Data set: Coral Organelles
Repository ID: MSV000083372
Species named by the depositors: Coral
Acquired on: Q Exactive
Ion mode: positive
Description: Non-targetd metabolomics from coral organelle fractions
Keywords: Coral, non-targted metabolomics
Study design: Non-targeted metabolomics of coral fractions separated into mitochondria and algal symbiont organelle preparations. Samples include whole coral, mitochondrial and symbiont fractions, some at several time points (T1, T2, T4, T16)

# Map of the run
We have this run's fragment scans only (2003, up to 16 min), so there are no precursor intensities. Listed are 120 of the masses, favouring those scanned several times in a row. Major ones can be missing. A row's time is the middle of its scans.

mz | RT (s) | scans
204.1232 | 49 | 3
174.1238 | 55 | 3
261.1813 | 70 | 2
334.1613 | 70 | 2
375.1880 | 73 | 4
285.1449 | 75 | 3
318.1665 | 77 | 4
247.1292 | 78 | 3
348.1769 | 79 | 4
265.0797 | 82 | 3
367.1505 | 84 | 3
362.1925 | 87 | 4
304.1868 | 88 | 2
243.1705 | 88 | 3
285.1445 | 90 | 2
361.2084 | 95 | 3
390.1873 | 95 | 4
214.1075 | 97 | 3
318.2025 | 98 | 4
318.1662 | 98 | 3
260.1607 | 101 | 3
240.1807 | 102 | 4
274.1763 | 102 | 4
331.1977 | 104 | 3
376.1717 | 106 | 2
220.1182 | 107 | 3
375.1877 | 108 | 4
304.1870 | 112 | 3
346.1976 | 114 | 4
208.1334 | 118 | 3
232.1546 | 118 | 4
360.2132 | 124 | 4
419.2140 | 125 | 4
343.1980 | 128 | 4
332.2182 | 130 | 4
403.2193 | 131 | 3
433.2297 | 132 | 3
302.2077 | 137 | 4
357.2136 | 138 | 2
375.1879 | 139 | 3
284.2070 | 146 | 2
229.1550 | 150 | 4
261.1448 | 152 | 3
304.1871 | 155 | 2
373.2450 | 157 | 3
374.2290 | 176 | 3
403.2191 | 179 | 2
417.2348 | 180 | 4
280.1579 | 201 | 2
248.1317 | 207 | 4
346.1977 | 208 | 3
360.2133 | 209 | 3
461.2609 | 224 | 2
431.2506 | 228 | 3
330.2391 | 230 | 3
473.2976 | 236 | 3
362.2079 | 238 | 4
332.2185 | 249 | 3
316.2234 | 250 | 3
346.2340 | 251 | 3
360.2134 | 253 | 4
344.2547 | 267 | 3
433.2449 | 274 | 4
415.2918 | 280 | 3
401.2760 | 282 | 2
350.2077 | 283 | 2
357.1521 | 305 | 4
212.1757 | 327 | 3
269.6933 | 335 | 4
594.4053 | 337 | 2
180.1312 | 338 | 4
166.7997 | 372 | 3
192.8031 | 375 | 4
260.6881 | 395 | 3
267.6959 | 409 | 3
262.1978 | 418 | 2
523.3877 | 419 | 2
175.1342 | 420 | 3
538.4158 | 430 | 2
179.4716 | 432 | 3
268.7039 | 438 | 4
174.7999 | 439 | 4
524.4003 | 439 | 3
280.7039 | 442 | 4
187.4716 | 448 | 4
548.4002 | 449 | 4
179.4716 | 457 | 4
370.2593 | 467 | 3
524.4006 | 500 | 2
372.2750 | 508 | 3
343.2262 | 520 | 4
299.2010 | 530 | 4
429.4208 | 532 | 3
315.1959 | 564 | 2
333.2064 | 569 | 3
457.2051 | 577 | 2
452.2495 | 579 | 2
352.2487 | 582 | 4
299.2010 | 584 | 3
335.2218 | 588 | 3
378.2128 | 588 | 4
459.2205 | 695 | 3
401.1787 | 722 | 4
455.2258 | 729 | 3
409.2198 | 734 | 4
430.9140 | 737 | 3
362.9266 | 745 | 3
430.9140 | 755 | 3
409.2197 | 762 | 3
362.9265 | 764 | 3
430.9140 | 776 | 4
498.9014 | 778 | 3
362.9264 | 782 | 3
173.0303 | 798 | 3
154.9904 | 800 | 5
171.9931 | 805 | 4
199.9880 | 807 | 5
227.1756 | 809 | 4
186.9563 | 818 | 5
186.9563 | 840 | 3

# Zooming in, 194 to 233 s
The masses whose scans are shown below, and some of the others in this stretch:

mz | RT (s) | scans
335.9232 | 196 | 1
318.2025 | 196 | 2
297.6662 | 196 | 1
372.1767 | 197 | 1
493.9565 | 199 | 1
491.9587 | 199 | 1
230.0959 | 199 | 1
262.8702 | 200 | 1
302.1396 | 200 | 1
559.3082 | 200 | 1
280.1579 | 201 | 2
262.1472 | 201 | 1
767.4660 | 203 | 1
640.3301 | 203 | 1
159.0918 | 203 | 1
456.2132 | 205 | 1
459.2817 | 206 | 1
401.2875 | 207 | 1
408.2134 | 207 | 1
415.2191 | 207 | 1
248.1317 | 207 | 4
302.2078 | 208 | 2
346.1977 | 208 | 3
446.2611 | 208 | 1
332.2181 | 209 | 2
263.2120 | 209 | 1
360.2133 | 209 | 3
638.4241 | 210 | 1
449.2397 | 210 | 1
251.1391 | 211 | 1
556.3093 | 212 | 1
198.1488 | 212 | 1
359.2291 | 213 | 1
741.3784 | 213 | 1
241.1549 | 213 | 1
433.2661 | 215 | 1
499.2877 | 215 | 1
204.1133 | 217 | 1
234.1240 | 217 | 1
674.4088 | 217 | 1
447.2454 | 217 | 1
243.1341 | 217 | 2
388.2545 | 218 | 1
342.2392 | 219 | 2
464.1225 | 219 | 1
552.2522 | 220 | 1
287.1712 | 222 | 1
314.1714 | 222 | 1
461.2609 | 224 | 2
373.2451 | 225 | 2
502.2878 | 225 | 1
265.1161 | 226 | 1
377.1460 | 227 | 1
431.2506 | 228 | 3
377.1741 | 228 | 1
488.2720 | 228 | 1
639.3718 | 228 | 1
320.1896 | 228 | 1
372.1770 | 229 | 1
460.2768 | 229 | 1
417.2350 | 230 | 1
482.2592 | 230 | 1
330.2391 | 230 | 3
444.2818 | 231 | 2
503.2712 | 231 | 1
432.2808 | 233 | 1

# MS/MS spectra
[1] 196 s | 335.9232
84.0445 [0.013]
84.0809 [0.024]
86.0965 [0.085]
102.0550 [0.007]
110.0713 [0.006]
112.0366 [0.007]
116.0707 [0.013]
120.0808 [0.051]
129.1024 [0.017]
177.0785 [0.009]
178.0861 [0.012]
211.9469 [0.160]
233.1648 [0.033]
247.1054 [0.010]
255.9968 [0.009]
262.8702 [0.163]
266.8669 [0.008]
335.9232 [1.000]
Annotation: C10H12Br2NO2+; most likely C10H11Br2NO2 as [M+H]+. No structure assigned.
Candidates for C10H11Br2NO2 [M+H]+, with the chance of each:
CN(C)C(=O)Cc1cc(Br)c(O)c(Br)c1 (in silico), p=0.15
none of these, p=0.85
Assigned peaks:
84.0445: C4H6NO+
84.0809: C5H10N+
102.0550: C4H8NO2+
116.0707: C5H10NO2+
120.0808: C8H10N+
178.0861: C10H12NO2+
211.9469: C8H5BrO2+•
255.9968: C10H11BrNO2+ loss of HBr
262.8702: C7H5Br2O+ loss of C3H7NO
335.9232: precursor

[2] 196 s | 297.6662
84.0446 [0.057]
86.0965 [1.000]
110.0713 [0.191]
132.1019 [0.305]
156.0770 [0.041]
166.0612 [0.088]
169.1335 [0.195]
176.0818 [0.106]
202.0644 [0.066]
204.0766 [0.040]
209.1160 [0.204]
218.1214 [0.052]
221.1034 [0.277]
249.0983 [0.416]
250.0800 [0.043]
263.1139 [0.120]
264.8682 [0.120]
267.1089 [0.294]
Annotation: By mass alone: 86.0965 C5H12N+, 84.0446 C4H6NO+. No confident formula. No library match.

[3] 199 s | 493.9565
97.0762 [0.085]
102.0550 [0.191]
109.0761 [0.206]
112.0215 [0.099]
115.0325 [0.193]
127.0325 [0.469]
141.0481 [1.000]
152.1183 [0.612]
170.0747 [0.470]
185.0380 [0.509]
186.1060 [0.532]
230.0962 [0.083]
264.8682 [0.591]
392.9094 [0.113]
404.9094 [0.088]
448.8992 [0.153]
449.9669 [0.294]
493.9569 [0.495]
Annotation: Losses from the precursor: CO2 to 449.9669, C2H7N to 448.8992. By mass alone: 152.1183 C8H14N3+, 109.0761 C6H9N2+, 102.0550 C4H8NO2+, 97.0762 C5H9N2+. No confident formula. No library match.

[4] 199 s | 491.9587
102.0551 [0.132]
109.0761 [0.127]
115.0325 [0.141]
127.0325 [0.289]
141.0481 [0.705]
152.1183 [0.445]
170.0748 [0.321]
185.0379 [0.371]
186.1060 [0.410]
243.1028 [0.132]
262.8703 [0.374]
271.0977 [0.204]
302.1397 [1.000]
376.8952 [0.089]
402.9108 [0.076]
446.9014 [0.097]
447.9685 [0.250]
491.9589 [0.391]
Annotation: Losses from the precursor: CO2 to 447.9685. By mass alone: 152.1183 C8H14N3+, 109.0761 C6H9N2+, 102.0551 C4H8NO2+. No confident formula. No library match.

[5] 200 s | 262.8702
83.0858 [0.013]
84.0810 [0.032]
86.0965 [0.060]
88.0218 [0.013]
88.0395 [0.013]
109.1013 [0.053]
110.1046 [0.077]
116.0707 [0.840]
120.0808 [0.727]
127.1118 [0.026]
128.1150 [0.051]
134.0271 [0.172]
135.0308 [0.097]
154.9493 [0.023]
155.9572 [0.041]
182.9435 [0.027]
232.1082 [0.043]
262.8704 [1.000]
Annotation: No confident formula. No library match.

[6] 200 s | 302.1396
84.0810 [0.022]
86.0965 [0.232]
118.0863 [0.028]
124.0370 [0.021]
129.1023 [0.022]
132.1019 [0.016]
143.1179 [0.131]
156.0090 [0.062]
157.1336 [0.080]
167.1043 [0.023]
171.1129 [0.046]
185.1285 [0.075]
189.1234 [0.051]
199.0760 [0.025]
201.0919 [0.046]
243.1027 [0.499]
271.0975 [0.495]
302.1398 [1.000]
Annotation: C12H25NNaO4S+; most likely C12H25NO4S as [M+Na]+. No structure assigned. Likely class: Carboxylic acids and derivatives. This ion alone may not settle the call.
Assigned peaks:
84.0810: C5H10N+
86.0965: C5H12N+
118.0863: C5H12NO2+
124.0370: C4H7NNaO2+
167.1043: C8H16NaO2+
199.0760: C8H16NaO2S+
201.0919: C8H18NaO2S+
243.1027: C10H20NaO3S+ loss of C2H5NO
271.0975: C11H20NaO4S+ loss of CH5N
302.1398: precursor

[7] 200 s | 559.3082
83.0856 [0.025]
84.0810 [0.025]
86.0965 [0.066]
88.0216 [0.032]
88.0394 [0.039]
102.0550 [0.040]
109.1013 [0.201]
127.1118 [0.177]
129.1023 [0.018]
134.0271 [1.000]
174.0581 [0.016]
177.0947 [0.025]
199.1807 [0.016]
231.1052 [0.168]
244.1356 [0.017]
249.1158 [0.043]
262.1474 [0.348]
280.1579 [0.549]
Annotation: Comes out with scan 6, and the two masses fit one molecule, C12H25NO4S, as [M+Na]+ there and [2M+H]+ here. Going by this scan only: Possibly a dimer of the ion at 280.1579. By mass alone: 127.1118 C8H15O+, 109.1013 C8H13+, 86.0965 C5H12N+. No confident formula. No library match.

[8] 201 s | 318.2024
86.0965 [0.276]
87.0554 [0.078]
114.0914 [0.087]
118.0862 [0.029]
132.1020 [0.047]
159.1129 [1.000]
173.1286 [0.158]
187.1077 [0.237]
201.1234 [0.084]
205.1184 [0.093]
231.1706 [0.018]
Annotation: C14H28N3O5+; most likely C14H27N3O5 as [M+H]+. No structure assigned. Likely class: Carboxylic acids and derivatives.
Candidates for C14H27N3O5 [M+H]+, with the chance of each:
Ser-Val-Leu, CC(C)CC(NC(=O)C(NC(=O)C(N)CO)C(C)C)C(=O)O, p=0.25
Ser-Val-Ile, CCC(C)C(NC(=O)C(NC(=O)C(N)CO)C(C)C)C(=O)O, p=0.12
none of these, p=0.63
Assigned peaks:
86.0965: C5H12N+
87.0554: C3H7N2O+
114.0914: C6H12NO+
132.1020: C6H14NO2+
159.1129: C7H15N2O2+
173.1286: C8H17N2O2+
187.1077: C8H15N2O3+
201.1234: C9H17N2O3+
205.1184: C8H17N2O4+

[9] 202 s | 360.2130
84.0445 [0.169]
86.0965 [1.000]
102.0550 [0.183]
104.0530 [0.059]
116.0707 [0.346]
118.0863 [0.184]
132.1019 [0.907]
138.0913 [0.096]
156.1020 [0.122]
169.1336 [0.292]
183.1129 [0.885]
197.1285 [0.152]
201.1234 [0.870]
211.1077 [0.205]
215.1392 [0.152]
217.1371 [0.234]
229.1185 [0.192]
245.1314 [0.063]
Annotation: Tentatively Glu-Val-Ile, CCC(C)C(NC(=O)C(NC(=O)C(N)CCC(=O)O)C(C)C)C(=O)O or a related isomer (C16H29N3O6, [M+H]+).
Candidates for C16H29N3O6 [M+H]+, with the chance of each:
Glu-Val-Ile, CCC(C)C(NC(=O)C(NC(=O)C(N)CCC(=O)O)C(C)C)C(=O)O, p=0.25
Glu-Val-Leu, CC(C)CC(NC(=O)C(NC(=O)C(N)CCC(=O)O)C(C)C)C(=O)O, p=0.13
none of these, p=0.62
Assigned peaks:
84.0445: C4H6NO+
86.0965: C5H12N+
102.0550: C4H8NO2+
116.0707: C5H10NO2+
118.0863: C5H12NO2+
132.1019: C6H14NO2+
138.0913: C8H12NO+
156.1020: C8H14NO2+
169.1336: C9H17N2O+
183.1129: C9H15N2O2+
197.1285: C10H17N2O2+
201.1234: C9H17N2O3+
211.1077: C10H15N2O3+
215.1392: C10H19N2O3+
229.1185: C10H17N2O4+

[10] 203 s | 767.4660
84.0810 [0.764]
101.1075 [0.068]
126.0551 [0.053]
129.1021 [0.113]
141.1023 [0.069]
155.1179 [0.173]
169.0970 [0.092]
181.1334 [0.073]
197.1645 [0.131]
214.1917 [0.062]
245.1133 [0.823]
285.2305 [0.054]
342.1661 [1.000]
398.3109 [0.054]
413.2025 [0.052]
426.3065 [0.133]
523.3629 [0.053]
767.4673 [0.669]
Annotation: C36H63N8O10+; most likely C36H62N8O10 as [M+H]+. No structure assigned.
Assigned peaks:
84.0810: C5H10N+
101.1075: C5H13N2+
126.0551: C6H8NO2+
129.1021: C6H13N2O+
141.1023: C7H13N2O+
155.1179: C8H15N2O+
169.0970: C8H13N2O2+
181.1334: C10H17N2O+
197.1645: C11H21N2O+
214.1917: C11H24N3O+
245.1133: C10H17N2O5+
342.1661: C15H24N3O6+
523.3629: C30H51O7+
767.4673: precursor

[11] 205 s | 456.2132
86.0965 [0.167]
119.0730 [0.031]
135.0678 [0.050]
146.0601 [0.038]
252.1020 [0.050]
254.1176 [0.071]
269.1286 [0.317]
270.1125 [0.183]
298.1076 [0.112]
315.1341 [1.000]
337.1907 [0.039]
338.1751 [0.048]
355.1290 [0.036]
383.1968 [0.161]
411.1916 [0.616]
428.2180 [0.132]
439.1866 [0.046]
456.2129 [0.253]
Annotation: Tentatively Renieramide, CC(C)CC1NC(=O)C(N)Cc2ccc(O)c(c2)Oc2ccc(cc2)CC(C(=O)O)NC1=O or a related isomer (C24H29N3O6, [M+H]+). Likely class: Carboxylic acids and derivatives.
Assigned peaks:
86.0965: C5H12N+
252.1020: C16H14NO2+
254.1176: C16H16NO2+
269.1286: C16H17N2O2+
270.1125: C16H16NO3+
298.1076: C17H16NO4+
315.1341: C17H19N2O4+
338.1751: C21H24NO3+
383.1968: C22H27N2O4+ loss of C2H3NO2
411.1916: C23H27N2O5+ loss of CH3NO
428.2180: C23H30N3O5+ loss of CO
439.1866: C24H27N2O6+ loss of NH3
456.2129: precursor

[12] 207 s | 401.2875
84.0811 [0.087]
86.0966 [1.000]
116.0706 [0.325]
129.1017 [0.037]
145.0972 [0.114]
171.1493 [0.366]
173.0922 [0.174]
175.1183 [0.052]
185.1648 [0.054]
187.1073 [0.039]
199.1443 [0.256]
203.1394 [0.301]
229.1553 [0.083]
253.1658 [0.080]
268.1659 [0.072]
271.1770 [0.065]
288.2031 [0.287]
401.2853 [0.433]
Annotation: Likely isoleucylleucylarginine, CCC(C)C(N)C(=O)NC(CC(C)C)C(=O)NC(CCCN=C(N)N)C(=O)O or a close isomer (C18H36N6O4, [M+H]+). Likely class: Polypeptides.
Assigned peaks:
84.0811: C5H10N+
86.0966: C5H12N+
116.0706: C5H10NO2+
145.0972: C6H13N2O2+
171.1493: C9H19N2O+
173.0922: C7H13N2O3+
175.1183: C6H15N4O2+
185.1648: C10H21N2O+
199.1443: C10H19N2O2+
203.1394: C9H19N2O3+
229.1553: C11H21N2O3+
253.1658: C12H21N4O2+
268.1659: C13H22N3O3+
271.1770: C12H23N4O3+
288.2031: C12H26N5O3+
401.2853: precursor

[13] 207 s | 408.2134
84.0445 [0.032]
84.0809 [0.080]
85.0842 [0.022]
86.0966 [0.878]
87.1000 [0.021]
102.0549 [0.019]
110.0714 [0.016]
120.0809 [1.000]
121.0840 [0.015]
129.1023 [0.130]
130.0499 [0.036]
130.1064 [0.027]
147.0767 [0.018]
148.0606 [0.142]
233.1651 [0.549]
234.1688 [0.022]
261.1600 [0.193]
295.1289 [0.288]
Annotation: C20H30N3O6+; most likely C20H29N3O6 as [M+H]+. No structure assigned. Likely class: Polypeptides.
Candidates for C20H29N3O6 [M+H]+, with the chance of each:
Leu-Phe-Glu, CC(C)CC(N)C(=O)NC(Cc1ccccc1)C(=O)NC(CCC(=O)O)C(=O)O, p=0.28
Ile-Phe-Glu, CCC(C)C(N)C(=O)NC(Cc1ccccc1)C(=O)NC(CCC(=O)O)C(=O)O, p=0.17
none of these, p=0.55
Assigned peaks:
84.0809: C5H10N+
86.0966: C5H12N+
120.0809: C8H10N+
129.1023: C6H13N2O+
148.0606: C5H10NO4+
233.1651: C14H21N2O+
261.1600: C15H21N2O2+
295.1289: C14H19N2O5+

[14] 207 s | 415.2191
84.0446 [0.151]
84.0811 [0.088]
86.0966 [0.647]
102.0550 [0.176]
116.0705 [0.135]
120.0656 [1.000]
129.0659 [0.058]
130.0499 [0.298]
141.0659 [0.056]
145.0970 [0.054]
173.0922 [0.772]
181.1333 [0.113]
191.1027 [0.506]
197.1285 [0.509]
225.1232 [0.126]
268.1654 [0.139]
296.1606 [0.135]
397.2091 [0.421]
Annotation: C18H31N4O7+; most likely C18H30N4O7 as [M+H]+. No structure assigned. Likely class: Polypeptides.
Assigned peaks:
84.0446: C4H6NO+
84.0811: C5H10N+
86.0966: C5H12N+
102.0550: C4H8NO2+
116.0705: C5H10NO2+
120.0656: C4H10NO3+
129.0659: C5H9N2O2+
130.0499: C5H8NO3+
141.0659: C6H9N2O2+
145.0970: C6H13N2O2+
173.0922: C7H13N2O3+
181.1333: C10H17N2O+
191.1027: C7H15N2O4+
197.1285: C10H17N2O2+
225.1232: C11H17N2O3+
268.1654: C13H22N3O3+
296.1606: C14H22N3O4+
397.2091: C18H29N4O6+ loss of H2O

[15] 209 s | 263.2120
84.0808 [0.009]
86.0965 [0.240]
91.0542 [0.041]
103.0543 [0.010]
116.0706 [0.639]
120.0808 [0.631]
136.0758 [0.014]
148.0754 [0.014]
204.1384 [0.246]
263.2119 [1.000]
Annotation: Losses from the precursor: C3H9N to 204.1384. By mass alone: 120.0808 C8H10N+, 91.0542 C7H7+, 86.0965 C5H12N+. No confident formula. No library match.

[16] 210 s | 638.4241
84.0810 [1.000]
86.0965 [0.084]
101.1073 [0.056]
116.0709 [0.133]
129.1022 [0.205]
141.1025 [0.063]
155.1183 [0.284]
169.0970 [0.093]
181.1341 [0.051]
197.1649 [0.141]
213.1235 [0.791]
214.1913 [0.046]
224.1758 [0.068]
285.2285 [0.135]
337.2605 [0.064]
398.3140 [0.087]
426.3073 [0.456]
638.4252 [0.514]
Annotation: C31H56N7O7+; most likely C31H55N7O7 as [M+H]+. No structure assigned. Likely class: Polypeptides.
Assigned peaks:
84.0810: C5H10N+
86.0965: C5H12N+
101.1073: C5H13N2+
116.0709: C5H10NO2+
129.1022: C6H13N2O+
141.1025: C7H13N2O+
155.1183: C8H15N2O+
169.0970: C8H13N2O2+
181.1341: C10H17N2O+
197.1649: C11H21N2O+
213.1235: C10H17N2O3+
214.1913: C11H24N3O+
224.1758: C12H22N3O+
285.2285: C14H29N4O2+
337.2605: C18H33N4O2+
426.3073: C21H40N5O4+
638.4252: precursor

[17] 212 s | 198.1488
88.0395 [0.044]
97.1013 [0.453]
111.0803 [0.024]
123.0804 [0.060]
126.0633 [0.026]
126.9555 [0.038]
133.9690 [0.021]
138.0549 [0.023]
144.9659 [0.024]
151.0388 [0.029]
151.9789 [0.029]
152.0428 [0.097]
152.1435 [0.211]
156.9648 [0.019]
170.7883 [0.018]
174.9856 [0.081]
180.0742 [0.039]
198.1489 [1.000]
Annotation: C11H20NO2+; most likely C11H19NO2 as [M+H]+. No structure assigned.
Assigned peaks:
88.0395: C3H6NO2+
97.1013: C7H13+
111.0803: C7H11O+ loss of C4H9NO
123.0804: C8H11O+ loss of C3H9NO
152.1435: C10H18N+ loss of CH2O2
198.1489: precursor

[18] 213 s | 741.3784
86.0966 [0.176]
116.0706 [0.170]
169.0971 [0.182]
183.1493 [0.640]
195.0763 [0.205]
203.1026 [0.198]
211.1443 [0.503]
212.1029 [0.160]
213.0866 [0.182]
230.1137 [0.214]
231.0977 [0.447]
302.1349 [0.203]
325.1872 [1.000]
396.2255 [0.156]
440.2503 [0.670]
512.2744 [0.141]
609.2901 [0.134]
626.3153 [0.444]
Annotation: Best ion formula, uncertain: C32H53N8O12+.
Assigned peaks:
86.0966: C5H12N+
116.0706: C5H10NO2+
169.0971: C8H13N2O2+
183.1493: C10H19N2O+
195.0763: C9H11N2O3+
203.1026: C8H15N2O4+
211.1443: C11H19N2O2+
212.1029: C9H14N3O3+
213.0866: C9H13N2O4+
230.1137: C9H16N3O4+
231.0977: C9H15N2O5+
302.1349: C12H20N3O6+
325.1872: C15H25N4O4+
396.2255: C18H30N5O5+
626.3153: C27H44N7O10+

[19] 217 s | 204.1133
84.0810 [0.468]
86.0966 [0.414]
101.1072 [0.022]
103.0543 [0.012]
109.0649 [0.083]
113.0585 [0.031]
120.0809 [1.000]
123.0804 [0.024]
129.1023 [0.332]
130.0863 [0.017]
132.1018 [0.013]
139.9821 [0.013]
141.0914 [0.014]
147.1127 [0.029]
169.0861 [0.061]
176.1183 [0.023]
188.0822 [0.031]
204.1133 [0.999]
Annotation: C11H14N3O+; most likely C11H13N3O as [M+H]+. No structure assigned.
Assigned peaks:
84.0810: C5H10N+
109.0649: C7H9O+ loss of C4H5N3
120.0809: C8H10N+ loss of C3H4N2O
204.1133: precursor

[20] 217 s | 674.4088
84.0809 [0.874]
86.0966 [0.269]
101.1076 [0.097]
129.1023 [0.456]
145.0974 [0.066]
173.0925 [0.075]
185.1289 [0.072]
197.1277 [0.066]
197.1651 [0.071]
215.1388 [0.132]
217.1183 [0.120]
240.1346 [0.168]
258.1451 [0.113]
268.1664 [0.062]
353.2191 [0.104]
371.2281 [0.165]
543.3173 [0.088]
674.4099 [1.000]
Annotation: By mass alone: 173.0925 C7H13N2O3+, 145.0974 C6H13N2O2+, 129.1023 C6H13N2O+, 101.1076 C5H13N2+, 86.0966 C5H12N+, 84.0809 C5H10N+. No confident formula. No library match.

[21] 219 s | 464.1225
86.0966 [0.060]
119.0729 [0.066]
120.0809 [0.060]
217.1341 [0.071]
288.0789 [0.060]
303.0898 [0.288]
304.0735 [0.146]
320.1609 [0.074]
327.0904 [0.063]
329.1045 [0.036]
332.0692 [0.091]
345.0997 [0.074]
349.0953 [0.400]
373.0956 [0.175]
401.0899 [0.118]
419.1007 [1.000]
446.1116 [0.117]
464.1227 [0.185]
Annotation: C21H23ClN3O7+; most likely C21H22ClN3O7 as [M+H]+. No structure assigned.
Candidates for C21H22ClN3O7 [M+H]+, with the chance of each:
NC1Cc2cc(Cl)c(O)c(c2)Oc2ccc(cc2)CC(C(=O)O)NC(=O)C(CO)NC1=O (in silico), p=0.13
none of these, p=0.87
Assigned peaks:
86.0966: C5H12N+
120.0809: C8H10N+
217.1341: C13H17N2O+
288.0789: C16H15ClNO2+
303.0898: C16H16ClN2O2+
304.0735: C16H15ClNO3+
327.0904: C18H16ClN2O2+
332.0692: C17H15ClNO4+
345.0997: C18H18ClN2O3+
349.0953: C17H18ClN2O4+
373.0956: C19H18ClN2O4+ loss of C2H5NO3
401.0899: C20H18ClN2O5+ loss of CH5NO2
419.1007: C20H20ClN2O6+ loss of CH3NO
446.1116: C21H21ClN3O6+ loss of H2O
464.1227: precursor

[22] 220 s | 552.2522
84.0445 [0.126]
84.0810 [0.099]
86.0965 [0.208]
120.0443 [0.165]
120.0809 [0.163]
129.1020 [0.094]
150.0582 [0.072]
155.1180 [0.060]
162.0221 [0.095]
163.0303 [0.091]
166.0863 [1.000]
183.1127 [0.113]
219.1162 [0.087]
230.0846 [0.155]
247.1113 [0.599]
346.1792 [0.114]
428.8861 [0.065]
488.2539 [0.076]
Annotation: By mass alone: 155.1180 C8H15N2O+, 129.1020 C6H13N2O+, 120.0809 C8H10N+, 86.0965 C5H12N+, 84.0810 C5H10N+, 84.0445 C4H6NO+. No confident formula. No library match.

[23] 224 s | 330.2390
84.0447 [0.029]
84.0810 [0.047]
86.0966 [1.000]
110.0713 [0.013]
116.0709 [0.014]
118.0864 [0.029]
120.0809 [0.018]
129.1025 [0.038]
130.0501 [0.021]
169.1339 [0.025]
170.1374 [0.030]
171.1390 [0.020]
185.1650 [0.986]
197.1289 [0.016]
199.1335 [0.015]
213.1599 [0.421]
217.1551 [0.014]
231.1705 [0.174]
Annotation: Tentatively Ile-Val-Val, CCC(C)C(N)C(=O)NC(C(=O)NC(C(=O)O)C(C)C)C(C)C or a related isomer (C16H31N3O4, [M+H]+). Likely class: Polypeptides.
Candidates for C16H31N3O4 [M+H]+, with the chance of each:
Ile-Val-Val, CCC(C)C(N)C(=O)NC(C(=O)NC(C(=O)O)C(C)C)C(C)C, p=0.22
Leu-Val-Val, CC(C)CC(N)C(=O)NC(C(=O)NC(C(=O)O)C(C)C)C(C)C, p=0.19
Val-Leu-Val, CC(C)CC(NC(=O)C(N)C(C)C)C(=O)NC(C(=O)O)C(C)C, p=0.03
none of these, p=0.56
Assigned peaks:
84.0810: C5H10N+
86.0966: C5H12N+
185.1650: C10H21N2O+
213.1599: C11H21N2O2+
231.1705: C11H23N2O3+ loss of C5H9NO

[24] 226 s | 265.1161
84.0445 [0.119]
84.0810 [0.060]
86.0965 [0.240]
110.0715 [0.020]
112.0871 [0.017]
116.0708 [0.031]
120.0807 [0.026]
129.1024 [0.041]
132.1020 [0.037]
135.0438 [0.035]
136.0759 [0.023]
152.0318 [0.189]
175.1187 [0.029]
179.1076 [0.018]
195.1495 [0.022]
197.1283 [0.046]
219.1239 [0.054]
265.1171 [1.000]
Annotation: C11H18N2NaO4+; most likely C11H18N2O4 as [M+Na]+. No structure assigned. This ion alone may not settle the call.
Assigned peaks:
84.0445: C4H6NO+
84.0810: C5H10N+
86.0965: C5H12N+
116.0708: C5H10NO2+
120.0807: C8H10N+
129.1024: C6H13N2O+
132.1020: C6H14NO2+
135.0438: C8H7O2+
136.0759: C8H10NO+
152.0318: C5H7NNaO3+
179.1076: C11H15O2+ loss of H3N2NaO2
197.1283: C10H17N2O2+ loss of CHNaO2
265.1171: precursor

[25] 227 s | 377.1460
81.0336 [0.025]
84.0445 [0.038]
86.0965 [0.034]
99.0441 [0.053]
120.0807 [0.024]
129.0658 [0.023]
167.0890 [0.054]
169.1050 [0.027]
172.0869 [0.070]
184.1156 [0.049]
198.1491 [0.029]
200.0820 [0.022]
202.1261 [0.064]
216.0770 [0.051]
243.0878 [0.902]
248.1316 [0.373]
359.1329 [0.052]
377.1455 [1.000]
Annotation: Tentatively Riboflavin, Cc1cc2nc3c(=O)[nH]c(=O)nc-3n(CC(O)C(O)C(O)CO)c2cc1C (C17H20N4O6, [M+H]+). Likely class: Pteridines and derivatives.
Candidates for C17H20N4O6 [M+H]+, with the chance of each:
Riboflavin, Cc1cc2nc3c(=O)[nH]c(=O)nc-3n(CC(O)C(O)C(O)CO)c2cc1C, p=0.58
Cc1ccc2c(nc3c(=O)[nH]c(=O)nc-3n2CC(O)C(O)C(O)CO)c1C, p=0.07
C=c1nc2c(c(=O)[nH]1)=Nc1cc(C)c(O)cc1N2CC(O)C(O)C(O)CO, p=0.03
none of these, p=0.32
Assigned peaks:
84.0445: C4H6NO+
99.0441: C5H7O2+
172.0869: C10H10N3+
216.0770: C11H10N3O2+
243.0878: C12H11N4O2+
377.1455: precursor

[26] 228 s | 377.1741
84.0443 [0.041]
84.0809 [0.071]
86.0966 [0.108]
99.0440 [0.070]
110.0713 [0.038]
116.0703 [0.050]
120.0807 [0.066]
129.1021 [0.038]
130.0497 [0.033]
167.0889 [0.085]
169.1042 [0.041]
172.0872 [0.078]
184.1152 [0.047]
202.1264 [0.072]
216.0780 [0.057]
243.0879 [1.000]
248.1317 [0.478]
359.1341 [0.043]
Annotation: Losses from the precursor: C5H7NO3 to 248.1317. By mass alone: 172.0872 C10H10N3+, 120.0807 C8H10N+, 116.0703 C5H10NO2+, 99.0440 C5H7O2+, 86.0966 C5H12N+, 84.0809 C5H10N+. Candidate ion formulas, none certain: C19H26ClN4O2+ 0.30. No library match.

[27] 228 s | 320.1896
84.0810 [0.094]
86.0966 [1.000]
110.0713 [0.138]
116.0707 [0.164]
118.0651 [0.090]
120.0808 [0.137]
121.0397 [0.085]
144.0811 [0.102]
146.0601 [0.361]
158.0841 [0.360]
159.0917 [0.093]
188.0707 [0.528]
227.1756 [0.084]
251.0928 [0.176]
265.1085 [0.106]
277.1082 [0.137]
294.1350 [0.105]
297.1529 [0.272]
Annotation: By mass alone: 159.0917 C10H11N2+, 144.0811 C10H10N+, 120.0808 C8H10N+, 118.0651 C8H8N+, 116.0707 C5H10NO2+, 110.0713 C5H8N3+, 86.0966 C5H12N+, 84.0810 C5H10N+. No confident formula. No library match.

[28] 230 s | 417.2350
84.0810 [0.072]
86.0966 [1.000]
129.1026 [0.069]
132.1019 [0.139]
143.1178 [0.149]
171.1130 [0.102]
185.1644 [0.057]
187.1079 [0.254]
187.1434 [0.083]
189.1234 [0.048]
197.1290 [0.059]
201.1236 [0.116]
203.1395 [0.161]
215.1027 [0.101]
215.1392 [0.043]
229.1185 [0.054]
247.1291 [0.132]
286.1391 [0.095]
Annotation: C18H33N4O7+; most likely C18H32N4O7 as [M+H]+. No structure assigned. Likely class: Polypeptides.
Assigned peaks:
84.0810: C5H10N+
86.0966: C5H12N+
129.1026: C6H13N2O+
132.1019: C6H14NO2+
143.1178: C7H15N2O+
171.1130: C8H15N2O2+
185.1644: C10H21N2O+
187.1079: C8H15N2O3+
187.1434: C9H19N2O2+
189.1234: C8H17N2O3+
197.1290: C10H17N2O2+
201.1236: C9H17N2O3+
203.1395: C9H19N2O3+
215.1027: C9H15N2O4+
215.1392: C10H19N2O3+
229.1185: C10H17N2O4+
247.1291: C10H19N2O5+
286.1391: C12H20N3O5+

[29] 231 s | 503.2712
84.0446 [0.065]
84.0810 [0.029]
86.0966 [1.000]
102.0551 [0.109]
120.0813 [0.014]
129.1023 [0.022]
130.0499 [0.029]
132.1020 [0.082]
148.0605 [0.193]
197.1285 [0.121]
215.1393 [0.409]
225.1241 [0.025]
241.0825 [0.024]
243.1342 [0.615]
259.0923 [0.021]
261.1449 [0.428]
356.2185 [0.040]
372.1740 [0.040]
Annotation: Tentatively CC(C)CC(N)C(=O)NC(CCC(=O)O)C(=O)NC(CCC(=O)O)C(=O)NC(CC(C)C)C(=O)O or a related isomer (C22H38N4O9, [M+H]+). Likely class: Polypeptides.
Candidates for C22H38N4O9 [M+H]+, with the chance of each:
CC(C)CC(N)C(=O)NC(CCC(=O)O)C(=O)NC(CCC(=O)O)C(=O)NC(CC(C)C)C(=O)O, p=0.34
none of these, p=0.66
Assigned peaks:
84.0446: C4H6NO+
86.0966: C5H12N+
102.0551: C4H8NO2+
132.1020: C6H14NO2+
148.0605: C5H10NO4+
197.1285: C10H17N2O2+
215.1393: C10H19N2O3+
243.1342: C11H19N2O4+
261.1449: C11H21N2O5+
356.2185: C17H30N3O5+

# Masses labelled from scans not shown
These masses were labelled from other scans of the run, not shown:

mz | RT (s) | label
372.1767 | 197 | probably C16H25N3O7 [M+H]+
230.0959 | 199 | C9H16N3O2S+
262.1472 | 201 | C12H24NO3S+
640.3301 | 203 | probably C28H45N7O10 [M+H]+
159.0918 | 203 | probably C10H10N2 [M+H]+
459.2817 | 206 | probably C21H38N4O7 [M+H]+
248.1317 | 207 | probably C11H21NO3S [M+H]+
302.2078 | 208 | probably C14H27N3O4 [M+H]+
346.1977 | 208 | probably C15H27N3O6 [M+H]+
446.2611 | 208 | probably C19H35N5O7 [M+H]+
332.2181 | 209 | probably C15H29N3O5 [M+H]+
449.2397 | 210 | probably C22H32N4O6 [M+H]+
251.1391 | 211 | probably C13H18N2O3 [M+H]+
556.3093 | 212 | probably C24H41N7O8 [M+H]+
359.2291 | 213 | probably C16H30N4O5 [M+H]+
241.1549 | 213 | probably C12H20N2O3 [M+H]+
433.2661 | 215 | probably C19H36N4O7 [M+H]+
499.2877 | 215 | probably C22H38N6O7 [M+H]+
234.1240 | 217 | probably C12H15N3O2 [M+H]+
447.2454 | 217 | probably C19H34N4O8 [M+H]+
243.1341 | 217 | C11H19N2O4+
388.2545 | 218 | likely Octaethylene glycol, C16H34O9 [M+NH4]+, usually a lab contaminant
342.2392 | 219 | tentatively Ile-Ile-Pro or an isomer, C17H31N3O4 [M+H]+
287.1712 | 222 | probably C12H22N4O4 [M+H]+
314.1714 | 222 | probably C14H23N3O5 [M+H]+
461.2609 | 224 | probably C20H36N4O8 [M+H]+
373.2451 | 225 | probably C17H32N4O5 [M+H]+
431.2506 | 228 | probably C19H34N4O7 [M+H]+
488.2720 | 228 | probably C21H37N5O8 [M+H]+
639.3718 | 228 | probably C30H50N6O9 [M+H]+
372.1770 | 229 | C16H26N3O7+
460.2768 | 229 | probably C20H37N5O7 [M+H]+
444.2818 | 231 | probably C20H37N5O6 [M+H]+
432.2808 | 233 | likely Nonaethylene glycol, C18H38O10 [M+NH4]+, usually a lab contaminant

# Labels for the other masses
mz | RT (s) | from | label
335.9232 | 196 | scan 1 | probably C10H11Br2NO2 [M+H]+
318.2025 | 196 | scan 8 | probably C14H27N3O5 [M+H]+
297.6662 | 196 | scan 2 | unknown
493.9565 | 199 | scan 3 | unknown
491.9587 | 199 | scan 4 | unknown
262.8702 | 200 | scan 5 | unknown
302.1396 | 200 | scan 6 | probably C12H25NO4S [M+Na]+
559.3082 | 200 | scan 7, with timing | probably [2M+H]+ of the molecule that gives 302.1396 (C12H25NO4S)
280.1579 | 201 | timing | probably [M+H]+ of the molecule that gives 302.1396 (C12H25NO4S)
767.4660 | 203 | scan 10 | probably C36H62N8O10 [M+H]+
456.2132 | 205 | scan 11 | tentatively Renieramide or an isomer, C24H29N3O6 [M+H]+
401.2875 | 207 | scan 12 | likely isoleucylleucylarginine or an isomer, C18H36N6O4 [M+H]+
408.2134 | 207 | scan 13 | probably C20H29N3O6 [M+H]+
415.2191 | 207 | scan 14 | probably C18H30N4O7 [M+H]+
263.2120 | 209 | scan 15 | unknown
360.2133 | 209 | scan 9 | tentatively Glu-Val-Ile or an isomer, C16H29N3O6 [M+H]+
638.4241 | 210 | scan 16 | probably C31H55N7O7 [M+H]+
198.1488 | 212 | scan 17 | probably C11H19NO2 [M+H]+
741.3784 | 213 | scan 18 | tentatively C32H53N8O12+
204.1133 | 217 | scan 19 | probably C11H13N3O [M+H]+
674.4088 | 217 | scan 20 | unknown
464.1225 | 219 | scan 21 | probably C21H22ClN3O7 [M+H]+
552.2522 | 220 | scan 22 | unknown
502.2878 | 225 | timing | probably [2M+NH4]+ of the molecule that gives 265.1161 (C11H18N2O4)
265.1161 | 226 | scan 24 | probably C11H18N2O4 [M+Na]+
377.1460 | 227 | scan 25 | tentatively Riboflavin, C17H20N4O6 [M+H]+
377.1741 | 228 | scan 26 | unknown
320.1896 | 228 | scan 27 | unknown
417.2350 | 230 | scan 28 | probably C18H32N4O7 [M+H]+
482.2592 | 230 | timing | probably [M+Na]+ of the molecule that gives 460.2768 (C20H37N5O7)
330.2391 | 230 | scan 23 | tentatively Ile-Val-Val or an isomer, C16H31N3O4 [M+H]+
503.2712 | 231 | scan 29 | tentatively CC(C)CC(N)C(=O)NC(CCC(=O)O)C(=O)NC(CCC(=O)O)C(=O)NC(CC(C)C)C(=O)O or an isomer, C22H38N4O9 [M+H]+

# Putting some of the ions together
- At 200 s, 3 masses probably come from one molecule, C12H25NO4S: 302.1396 [M+Na]+, 280.1579 [M+H]+ and 559.3082 [2M+H]+.
- At 226 s, 2 masses probably come from one molecule, C11H18N2O4: 265.1161 [M+Na]+ and 502.2878 [2M+NH4]+.
- At 229 s, 2 masses probably come from one molecule, C20H37N5O7: 460.2768 [M+H]+ and 482.2592 [M+Na]+.